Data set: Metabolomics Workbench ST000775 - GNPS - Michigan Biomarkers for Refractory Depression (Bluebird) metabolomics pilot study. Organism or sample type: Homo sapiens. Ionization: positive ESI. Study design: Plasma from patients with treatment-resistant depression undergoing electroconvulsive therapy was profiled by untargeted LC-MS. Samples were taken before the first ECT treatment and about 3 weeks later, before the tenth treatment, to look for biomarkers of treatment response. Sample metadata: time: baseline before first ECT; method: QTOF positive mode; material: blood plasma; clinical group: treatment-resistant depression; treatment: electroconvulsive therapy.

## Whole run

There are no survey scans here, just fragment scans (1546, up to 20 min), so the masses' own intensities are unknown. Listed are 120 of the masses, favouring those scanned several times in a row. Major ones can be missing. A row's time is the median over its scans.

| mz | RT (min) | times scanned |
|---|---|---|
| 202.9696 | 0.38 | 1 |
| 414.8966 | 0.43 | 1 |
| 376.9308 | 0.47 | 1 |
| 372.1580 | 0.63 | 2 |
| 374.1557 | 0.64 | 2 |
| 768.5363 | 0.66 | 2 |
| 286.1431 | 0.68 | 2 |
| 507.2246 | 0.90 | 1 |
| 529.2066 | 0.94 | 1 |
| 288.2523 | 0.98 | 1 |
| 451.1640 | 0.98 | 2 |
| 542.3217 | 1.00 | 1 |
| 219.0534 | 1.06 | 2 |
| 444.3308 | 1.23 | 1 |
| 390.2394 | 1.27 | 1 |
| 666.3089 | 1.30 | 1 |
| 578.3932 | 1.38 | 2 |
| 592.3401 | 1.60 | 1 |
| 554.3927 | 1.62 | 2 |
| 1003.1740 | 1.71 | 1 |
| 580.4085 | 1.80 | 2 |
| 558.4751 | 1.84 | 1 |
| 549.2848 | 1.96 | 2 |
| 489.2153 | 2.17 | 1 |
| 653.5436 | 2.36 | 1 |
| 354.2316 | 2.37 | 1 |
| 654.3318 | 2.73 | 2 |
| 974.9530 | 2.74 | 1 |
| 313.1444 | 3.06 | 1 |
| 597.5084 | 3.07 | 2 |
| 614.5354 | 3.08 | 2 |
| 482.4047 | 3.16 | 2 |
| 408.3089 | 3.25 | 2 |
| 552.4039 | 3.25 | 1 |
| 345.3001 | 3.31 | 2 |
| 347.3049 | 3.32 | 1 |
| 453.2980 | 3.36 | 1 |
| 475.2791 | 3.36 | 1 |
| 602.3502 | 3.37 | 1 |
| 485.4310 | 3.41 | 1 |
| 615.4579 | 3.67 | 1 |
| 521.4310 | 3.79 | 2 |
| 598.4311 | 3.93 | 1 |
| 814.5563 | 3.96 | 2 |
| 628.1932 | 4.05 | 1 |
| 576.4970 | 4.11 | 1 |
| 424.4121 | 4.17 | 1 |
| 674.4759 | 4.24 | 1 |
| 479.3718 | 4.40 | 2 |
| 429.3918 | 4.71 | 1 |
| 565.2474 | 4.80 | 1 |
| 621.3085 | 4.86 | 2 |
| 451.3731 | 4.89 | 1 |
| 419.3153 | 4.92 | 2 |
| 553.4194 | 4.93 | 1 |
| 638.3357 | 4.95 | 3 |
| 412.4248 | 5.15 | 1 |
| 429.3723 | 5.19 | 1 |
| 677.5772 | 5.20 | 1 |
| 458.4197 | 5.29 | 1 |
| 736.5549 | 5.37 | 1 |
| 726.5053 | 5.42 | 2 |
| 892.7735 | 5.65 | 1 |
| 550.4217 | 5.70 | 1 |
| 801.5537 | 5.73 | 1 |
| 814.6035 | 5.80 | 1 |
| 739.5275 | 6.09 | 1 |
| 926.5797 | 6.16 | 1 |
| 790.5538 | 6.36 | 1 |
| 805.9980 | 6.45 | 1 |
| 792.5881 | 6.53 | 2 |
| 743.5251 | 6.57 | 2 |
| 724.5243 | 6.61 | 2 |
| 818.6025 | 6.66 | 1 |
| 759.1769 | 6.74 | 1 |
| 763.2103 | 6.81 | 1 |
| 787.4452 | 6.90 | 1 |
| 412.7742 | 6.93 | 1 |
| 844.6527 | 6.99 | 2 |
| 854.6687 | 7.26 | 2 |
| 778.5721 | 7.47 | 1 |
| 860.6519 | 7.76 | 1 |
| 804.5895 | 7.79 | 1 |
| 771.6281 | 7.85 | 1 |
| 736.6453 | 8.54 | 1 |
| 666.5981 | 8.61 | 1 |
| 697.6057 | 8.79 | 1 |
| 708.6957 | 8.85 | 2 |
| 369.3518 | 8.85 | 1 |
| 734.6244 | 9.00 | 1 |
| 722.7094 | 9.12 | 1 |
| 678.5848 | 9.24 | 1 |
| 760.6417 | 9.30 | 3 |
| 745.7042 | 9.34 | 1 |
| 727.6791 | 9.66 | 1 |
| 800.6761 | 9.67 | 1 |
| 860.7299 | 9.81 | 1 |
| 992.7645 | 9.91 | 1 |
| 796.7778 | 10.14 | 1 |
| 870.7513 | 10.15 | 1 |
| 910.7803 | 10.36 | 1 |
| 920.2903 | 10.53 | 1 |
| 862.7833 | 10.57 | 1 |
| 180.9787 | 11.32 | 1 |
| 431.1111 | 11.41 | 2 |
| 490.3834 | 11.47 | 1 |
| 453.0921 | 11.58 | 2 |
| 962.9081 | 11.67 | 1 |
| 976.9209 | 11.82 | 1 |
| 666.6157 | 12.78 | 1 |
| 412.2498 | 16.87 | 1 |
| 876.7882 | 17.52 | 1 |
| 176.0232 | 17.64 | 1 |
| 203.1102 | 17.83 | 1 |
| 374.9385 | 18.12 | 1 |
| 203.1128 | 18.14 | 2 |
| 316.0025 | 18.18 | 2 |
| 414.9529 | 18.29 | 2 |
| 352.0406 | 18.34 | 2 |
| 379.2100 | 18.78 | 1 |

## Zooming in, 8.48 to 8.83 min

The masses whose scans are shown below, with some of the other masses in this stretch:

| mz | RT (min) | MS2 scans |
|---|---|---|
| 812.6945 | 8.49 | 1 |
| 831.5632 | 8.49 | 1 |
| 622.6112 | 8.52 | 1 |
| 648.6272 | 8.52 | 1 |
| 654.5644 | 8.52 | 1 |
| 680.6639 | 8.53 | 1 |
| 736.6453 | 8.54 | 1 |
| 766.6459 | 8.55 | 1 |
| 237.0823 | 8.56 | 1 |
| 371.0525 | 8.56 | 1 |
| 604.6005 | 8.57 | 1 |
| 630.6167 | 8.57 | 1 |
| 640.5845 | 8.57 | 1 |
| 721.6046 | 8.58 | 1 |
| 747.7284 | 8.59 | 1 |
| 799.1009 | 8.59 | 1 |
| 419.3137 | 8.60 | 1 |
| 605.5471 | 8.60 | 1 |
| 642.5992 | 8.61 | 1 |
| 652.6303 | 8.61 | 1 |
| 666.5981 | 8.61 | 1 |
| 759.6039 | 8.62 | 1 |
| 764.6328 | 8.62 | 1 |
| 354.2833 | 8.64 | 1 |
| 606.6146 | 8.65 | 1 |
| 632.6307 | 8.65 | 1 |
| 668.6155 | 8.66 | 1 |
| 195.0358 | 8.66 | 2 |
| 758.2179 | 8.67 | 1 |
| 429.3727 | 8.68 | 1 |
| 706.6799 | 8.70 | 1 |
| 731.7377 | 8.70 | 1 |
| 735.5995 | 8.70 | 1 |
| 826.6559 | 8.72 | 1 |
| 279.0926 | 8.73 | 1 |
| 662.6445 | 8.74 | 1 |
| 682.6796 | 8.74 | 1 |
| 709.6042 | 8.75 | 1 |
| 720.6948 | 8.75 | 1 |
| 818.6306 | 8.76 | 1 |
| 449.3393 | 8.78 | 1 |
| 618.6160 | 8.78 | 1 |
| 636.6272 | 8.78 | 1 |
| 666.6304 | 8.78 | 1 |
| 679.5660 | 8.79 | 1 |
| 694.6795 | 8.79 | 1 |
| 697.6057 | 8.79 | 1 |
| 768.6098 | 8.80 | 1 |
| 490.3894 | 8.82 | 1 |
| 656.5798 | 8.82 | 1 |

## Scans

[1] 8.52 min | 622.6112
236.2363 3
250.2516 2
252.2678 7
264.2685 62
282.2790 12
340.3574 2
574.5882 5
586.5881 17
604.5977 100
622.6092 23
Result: Level 3: Cer 18:1;O2/22:0 | C40H79NO3 | [M+H]+.
Peaks:
- 622.6092 precursor
- 282.2790 C18H36NO+
- 264.2685 C18H34N+
- 252.2678 C17H34N+

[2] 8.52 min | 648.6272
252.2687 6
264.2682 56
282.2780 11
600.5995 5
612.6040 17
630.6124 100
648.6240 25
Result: Level 3: Cer 18:1;O2/24:1 | C42H81NO3 | [M+H]+.
Peaks:
- 648.6240 precursor
- 282.2780 C18H36NO+
- 264.2682 C18H34N+
- 252.2687 C17H34N+

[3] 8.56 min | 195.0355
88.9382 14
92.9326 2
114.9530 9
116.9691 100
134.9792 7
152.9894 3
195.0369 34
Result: Reads as inorganic or metal-containing ion.

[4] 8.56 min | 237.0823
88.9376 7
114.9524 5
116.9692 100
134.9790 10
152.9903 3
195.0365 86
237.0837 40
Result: Reads as inorganic or metal-containing ion.

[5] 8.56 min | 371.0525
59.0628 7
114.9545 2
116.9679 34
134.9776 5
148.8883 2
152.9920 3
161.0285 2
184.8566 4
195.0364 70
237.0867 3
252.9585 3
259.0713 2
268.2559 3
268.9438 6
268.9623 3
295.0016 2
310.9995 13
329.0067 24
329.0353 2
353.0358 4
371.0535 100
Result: Reads as metal adduct ion.

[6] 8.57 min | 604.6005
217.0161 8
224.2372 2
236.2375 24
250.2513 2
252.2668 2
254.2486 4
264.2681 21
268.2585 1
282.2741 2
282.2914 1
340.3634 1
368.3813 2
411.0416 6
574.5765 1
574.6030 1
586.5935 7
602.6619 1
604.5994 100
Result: Elutes with scan 1, and the two masses fit one molecule, C40H79NO3, as [M+H]+ there and [M+H-H2O]+ here. The ion is then C40H78NO2+.
Peaks:
- 604.5994 precursor
- 586.5935 C40H76NO+ loss of H2O
- 264.2681 C18H34N+
- 254.2486 C16H32NO+
- 236.2375 C16H30N+
- 224.2372 C15H30N+

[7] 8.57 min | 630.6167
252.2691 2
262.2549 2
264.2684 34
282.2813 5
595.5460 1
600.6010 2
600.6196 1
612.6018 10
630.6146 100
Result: Comes out with scan 2, and the two masses fit one molecule, C42H81NO3, as [M+H]+ there and [M+H-H2O]+ here. That would make the ion C42H80NO2+.
Peaks:
- 630.6146 precursor
- 282.2813 C18H36NO+
- 264.2684 C18H34N+
- 262.2549 C18H32N+
- 252.2691 C17H34N+

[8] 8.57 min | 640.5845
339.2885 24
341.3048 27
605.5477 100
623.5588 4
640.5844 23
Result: [M+NH4]+ of DG 18:0_18:1, C39H74O5 (rule-based lipid annotation).
Peaks:
- 640.5844 precursor
- 623.5588 C39H75O5+ loss of NH3
- 605.5477 C39H73O4+ loss of H2O + NH3
- 341.3048 C21H41O3+
- 339.2885 C21H39O3+

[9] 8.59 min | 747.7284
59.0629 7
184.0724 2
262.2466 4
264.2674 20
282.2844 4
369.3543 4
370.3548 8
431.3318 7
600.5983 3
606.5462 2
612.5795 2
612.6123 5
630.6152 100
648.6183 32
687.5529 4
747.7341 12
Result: A weak lead: Cer 48:3;O2, C48H91NO3, [M+NH4]+.
Peaks:
- 747.7341 precursor
- 630.6152 C42H80NO2+
- 264.2674 C18H34N+

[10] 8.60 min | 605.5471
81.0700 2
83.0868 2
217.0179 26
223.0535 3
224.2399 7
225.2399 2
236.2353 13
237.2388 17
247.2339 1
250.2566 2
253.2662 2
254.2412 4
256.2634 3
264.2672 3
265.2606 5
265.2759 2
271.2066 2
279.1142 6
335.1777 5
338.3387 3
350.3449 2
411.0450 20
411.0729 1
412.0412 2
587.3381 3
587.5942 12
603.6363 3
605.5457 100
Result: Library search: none. No confident formula. Small ions: 83.0868 C6H11+, 81.0700 C6H9+.

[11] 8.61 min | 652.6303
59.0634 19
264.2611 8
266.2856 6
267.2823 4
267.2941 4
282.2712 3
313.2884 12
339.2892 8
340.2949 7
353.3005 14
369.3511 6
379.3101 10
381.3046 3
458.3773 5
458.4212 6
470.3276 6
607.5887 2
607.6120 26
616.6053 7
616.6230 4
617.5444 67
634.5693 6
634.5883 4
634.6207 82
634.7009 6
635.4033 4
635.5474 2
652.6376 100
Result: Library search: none. No confident formula. Precursor loses H2O to 634.6207, CH3NO to 607.6120.

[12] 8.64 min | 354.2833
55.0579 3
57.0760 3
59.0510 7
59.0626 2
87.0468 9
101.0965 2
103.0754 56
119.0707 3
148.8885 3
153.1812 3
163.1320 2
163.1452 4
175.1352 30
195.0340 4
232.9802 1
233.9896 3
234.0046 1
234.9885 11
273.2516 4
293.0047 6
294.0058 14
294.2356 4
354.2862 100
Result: Best ion formula, uncertain: C17H40NO6+. This scan alone may not settle the call.
Peaks:
- 354.2862 precursor
- 175.1352 C12H17N+•
- 163.1320 C8H19O3+
- 119.0707 C5H11O3+
- 103.0754 C5H11O2+
- 101.0965 C6H13O+

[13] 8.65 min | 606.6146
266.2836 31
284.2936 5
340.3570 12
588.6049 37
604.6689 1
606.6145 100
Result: Composition C40H80NO2+; not identified further. Likely class: Sphingolipids.
Peaks:
- 606.6145 precursor
- 588.6049 C40H78NO+ loss of H2O
- 340.3570 C22H46NO+
- 284.2936 C18H38NO+
- 266.2836 C18H36N+

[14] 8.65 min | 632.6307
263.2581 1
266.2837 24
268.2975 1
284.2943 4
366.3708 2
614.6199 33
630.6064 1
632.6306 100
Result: Composition C42H82NO2+; not identified further.
Peaks:
- 632.6306 precursor
- 614.6199 C42H80NO+ loss of H2O
- 284.2943 C18H38NO+
- 266.2837 C18H36N+

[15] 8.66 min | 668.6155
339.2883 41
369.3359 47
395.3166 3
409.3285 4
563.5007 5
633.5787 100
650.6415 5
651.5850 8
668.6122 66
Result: DG 18:1_20:0, C41H78O5, [M+NH4]+; diacylglycerol by its class-specific fragments.
Peaks:
- 668.6122 precursor
- 633.5787 C41H77O4+ loss of H2O + NH3
- 369.3359 C23H45O3+
- 339.2883 C21H39O3+

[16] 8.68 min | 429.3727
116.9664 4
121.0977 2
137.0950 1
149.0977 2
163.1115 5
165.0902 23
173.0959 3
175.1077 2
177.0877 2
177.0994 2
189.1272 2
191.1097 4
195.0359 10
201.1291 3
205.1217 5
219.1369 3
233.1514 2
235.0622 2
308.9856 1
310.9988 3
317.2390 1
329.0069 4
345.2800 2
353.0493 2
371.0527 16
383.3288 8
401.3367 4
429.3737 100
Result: C29H49O2+; most likely C29H48O2 as [M+H]+. No structure assigned. Likely class: Prenol lipids.
Possible structures for C29H48O2 [M+H]+ (probability):
- Cc1c(C)c2c(c(C)c1O)CCC(C)(C=CCC(C)CCCC(C)CCCC(C)C)O2 (0.25)
- C=C(C)C(CCC(C)CCCC(C)C)CCC1(C)CCc2c(C)c(O)c(C)c(C)c2O1 (0.03)
- not listed (0.72)
Peaks:
- 429.3737 precursor
- 383.3288 C27H43O+ loss of C2H6O
- 345.2800 C23H37O2+ loss of C6H12
- 219.1369 C14H19O2+
- 205.1217 C13H17O2+
- 201.1291 C14H17O+
- 189.1272 C13H17O+
- 173.0959 C12H13O+
- 165.0902 C10H13O2+
- 163.1115 C11H15O+
- 149.0977 C10H13O+

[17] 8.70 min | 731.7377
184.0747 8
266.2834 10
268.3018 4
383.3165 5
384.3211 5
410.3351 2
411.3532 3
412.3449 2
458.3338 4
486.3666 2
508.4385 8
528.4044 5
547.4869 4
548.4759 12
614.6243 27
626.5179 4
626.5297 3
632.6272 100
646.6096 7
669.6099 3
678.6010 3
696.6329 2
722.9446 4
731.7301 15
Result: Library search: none. Candidate ion formulas, none certain: C48H95N2O2+, score 0.33.

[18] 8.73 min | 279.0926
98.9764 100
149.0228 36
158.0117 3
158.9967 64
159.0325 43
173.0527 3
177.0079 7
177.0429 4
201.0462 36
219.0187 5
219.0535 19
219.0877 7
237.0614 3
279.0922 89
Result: Composition C18H16OP+; not identified further. Some main peaks are unassigned, so the spectrum may be mixed.

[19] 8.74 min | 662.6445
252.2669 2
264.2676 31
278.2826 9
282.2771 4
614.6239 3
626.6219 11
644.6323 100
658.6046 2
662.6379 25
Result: [M+H]+ of Cer 18:1;O2/25:1, C43H83NO3 (rule-based lipid annotation). Double-bond positions are not determined.
Peaks:
- 644.6323 C43H82NO2+ loss of H2O
- 626.6219 C43H80NO+ loss of 2 H2O
- 278.2826 C19H36N+
- 264.2676 C18H34N+

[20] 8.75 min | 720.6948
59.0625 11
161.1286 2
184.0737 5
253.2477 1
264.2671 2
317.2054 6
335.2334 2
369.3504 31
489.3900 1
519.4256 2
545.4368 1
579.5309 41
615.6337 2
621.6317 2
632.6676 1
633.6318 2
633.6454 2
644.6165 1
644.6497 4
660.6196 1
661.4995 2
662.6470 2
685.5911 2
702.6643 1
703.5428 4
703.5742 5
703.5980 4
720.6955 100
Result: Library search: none. Candidate ion formulas, none certain: C45H90N3O3+, score 0.30.

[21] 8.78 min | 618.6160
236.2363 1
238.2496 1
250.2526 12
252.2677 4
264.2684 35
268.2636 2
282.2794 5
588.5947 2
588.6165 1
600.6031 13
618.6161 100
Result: Composition C41H80NO2+; not identified further. Likely class: Sphingolipids.
Peaks:
- 618.6161 precursor
- 282.2794 C18H36NO+
- 268.2636 C17H34NO+
- 264.2684 C18H34N+
- 252.2677 C17H34N+
- 250.2526 C17H32N+

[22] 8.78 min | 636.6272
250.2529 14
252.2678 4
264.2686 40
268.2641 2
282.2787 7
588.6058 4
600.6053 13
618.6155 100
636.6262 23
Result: Cer 41:1;O2, C41H81NO3, [M+H]+; ceramide by its class-specific fragments.
Peaks:
- 636.6262 precursor
- 618.6155 C41H80NO2+ loss of H2O
- 600.6053 C41H78NO+ loss of 2 H2O
- 282.2787 C18H36NO+
- 264.2686 C18H34N+
- 250.2529 C17H32N+

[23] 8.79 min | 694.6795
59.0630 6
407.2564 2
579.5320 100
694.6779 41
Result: Reads as inorganic or metal-containing ion.

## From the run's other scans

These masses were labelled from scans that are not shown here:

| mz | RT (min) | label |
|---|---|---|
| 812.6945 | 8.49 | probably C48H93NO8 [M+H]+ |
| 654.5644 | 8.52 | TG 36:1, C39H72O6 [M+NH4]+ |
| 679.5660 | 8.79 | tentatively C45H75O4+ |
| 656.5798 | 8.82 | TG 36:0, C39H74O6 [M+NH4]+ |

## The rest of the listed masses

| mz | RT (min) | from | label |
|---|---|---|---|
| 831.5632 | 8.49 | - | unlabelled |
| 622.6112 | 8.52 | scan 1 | Cer 18:1;O2/22:0, C40H79NO3 [M+H]+ |
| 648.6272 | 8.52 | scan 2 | Cer 18:1;O2/24:1, C42H81NO3 [M+H]+ |
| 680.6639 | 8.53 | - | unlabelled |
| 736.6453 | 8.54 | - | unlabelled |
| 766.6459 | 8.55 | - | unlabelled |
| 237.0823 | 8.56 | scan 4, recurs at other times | probably an inorganic or metal-containing ion (perhaps background, or a peak's tail) |
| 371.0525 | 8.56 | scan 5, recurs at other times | probably a metal adduct ion (perhaps background, or a peak's tail) |
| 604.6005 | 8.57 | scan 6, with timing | probably [M+H-H2O]+ of the molecule that gives 622.6112 (Cer 18:1;O2/22:0) |
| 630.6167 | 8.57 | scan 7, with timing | probably [M+H-H2O]+ of the molecule that gives 648.6272 (Cer 18:1;O2/24:1) |
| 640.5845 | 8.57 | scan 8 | DG 18:0_18:1, C39H74O5 [M+NH4]+ |
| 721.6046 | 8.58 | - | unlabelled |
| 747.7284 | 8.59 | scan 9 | tentatively Cer 48:3;O2, C48H91NO3 [M+NH4]+ |
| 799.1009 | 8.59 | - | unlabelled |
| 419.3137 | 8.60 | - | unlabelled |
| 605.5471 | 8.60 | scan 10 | unlabelled |
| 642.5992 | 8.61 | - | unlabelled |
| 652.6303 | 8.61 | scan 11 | unlabelled |
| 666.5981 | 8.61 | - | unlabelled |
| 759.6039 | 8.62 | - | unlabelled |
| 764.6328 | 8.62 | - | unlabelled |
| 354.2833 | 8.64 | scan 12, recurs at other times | tentatively C17H40NO6+ (perhaps background, or a peak's tail) |
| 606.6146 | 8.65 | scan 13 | C40H80NO2+ |
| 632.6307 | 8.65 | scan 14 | C42H82NO2+ |
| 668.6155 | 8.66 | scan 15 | DG 18:1_20:0, C41H78O5 [M+NH4]+ |
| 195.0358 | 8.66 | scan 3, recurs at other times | probably an inorganic or metal-containing ion (perhaps background, or a peak's tail) |
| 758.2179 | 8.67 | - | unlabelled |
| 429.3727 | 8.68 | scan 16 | probably C29H48O2 [M+H]+ |
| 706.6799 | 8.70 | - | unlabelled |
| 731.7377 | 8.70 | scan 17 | unlabelled |
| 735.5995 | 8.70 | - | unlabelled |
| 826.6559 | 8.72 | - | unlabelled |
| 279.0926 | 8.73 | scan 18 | probably C18H16OP+ (the spectrum may be mixed) |
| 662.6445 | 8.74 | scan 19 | Cer 18:1;O2/25:1, C43H83NO3 [M+H]+ |
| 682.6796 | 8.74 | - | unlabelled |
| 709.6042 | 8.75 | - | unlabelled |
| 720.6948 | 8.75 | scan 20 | unlabelled |
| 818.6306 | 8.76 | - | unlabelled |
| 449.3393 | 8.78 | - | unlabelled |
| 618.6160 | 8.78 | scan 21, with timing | probably [M+H-H2O]+ of the molecule that gives 636.6272 (Cer 41:1;O2) |
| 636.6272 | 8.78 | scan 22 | Cer 41:1;O2, C41H81NO3 [M+H]+ |
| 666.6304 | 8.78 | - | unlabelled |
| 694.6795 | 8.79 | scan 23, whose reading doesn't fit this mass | unlabelled |
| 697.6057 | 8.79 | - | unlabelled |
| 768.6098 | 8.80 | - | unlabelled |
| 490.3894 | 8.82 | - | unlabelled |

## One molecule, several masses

- At 8.52 min, 2 masses probably come from one molecule, Cer 18:1;O2/22:0 (C40H79NO3): 622.6112 [M+H]+ and 604.6005 [M+H-H2O]+.
- At 8.52 min, 2 masses probably come from one molecule, Cer 18:1;O2/24:1 (C42H81NO3): 648.6272 [M+H]+ and 630.6167 [M+H-H2O]+.
- At 8.78 min, 2 masses probably come from one molecule, Cer 41:1;O2 (C41H81NO3): 636.6272 [M+H]+ and 618.6160 [M+H-H2O]+.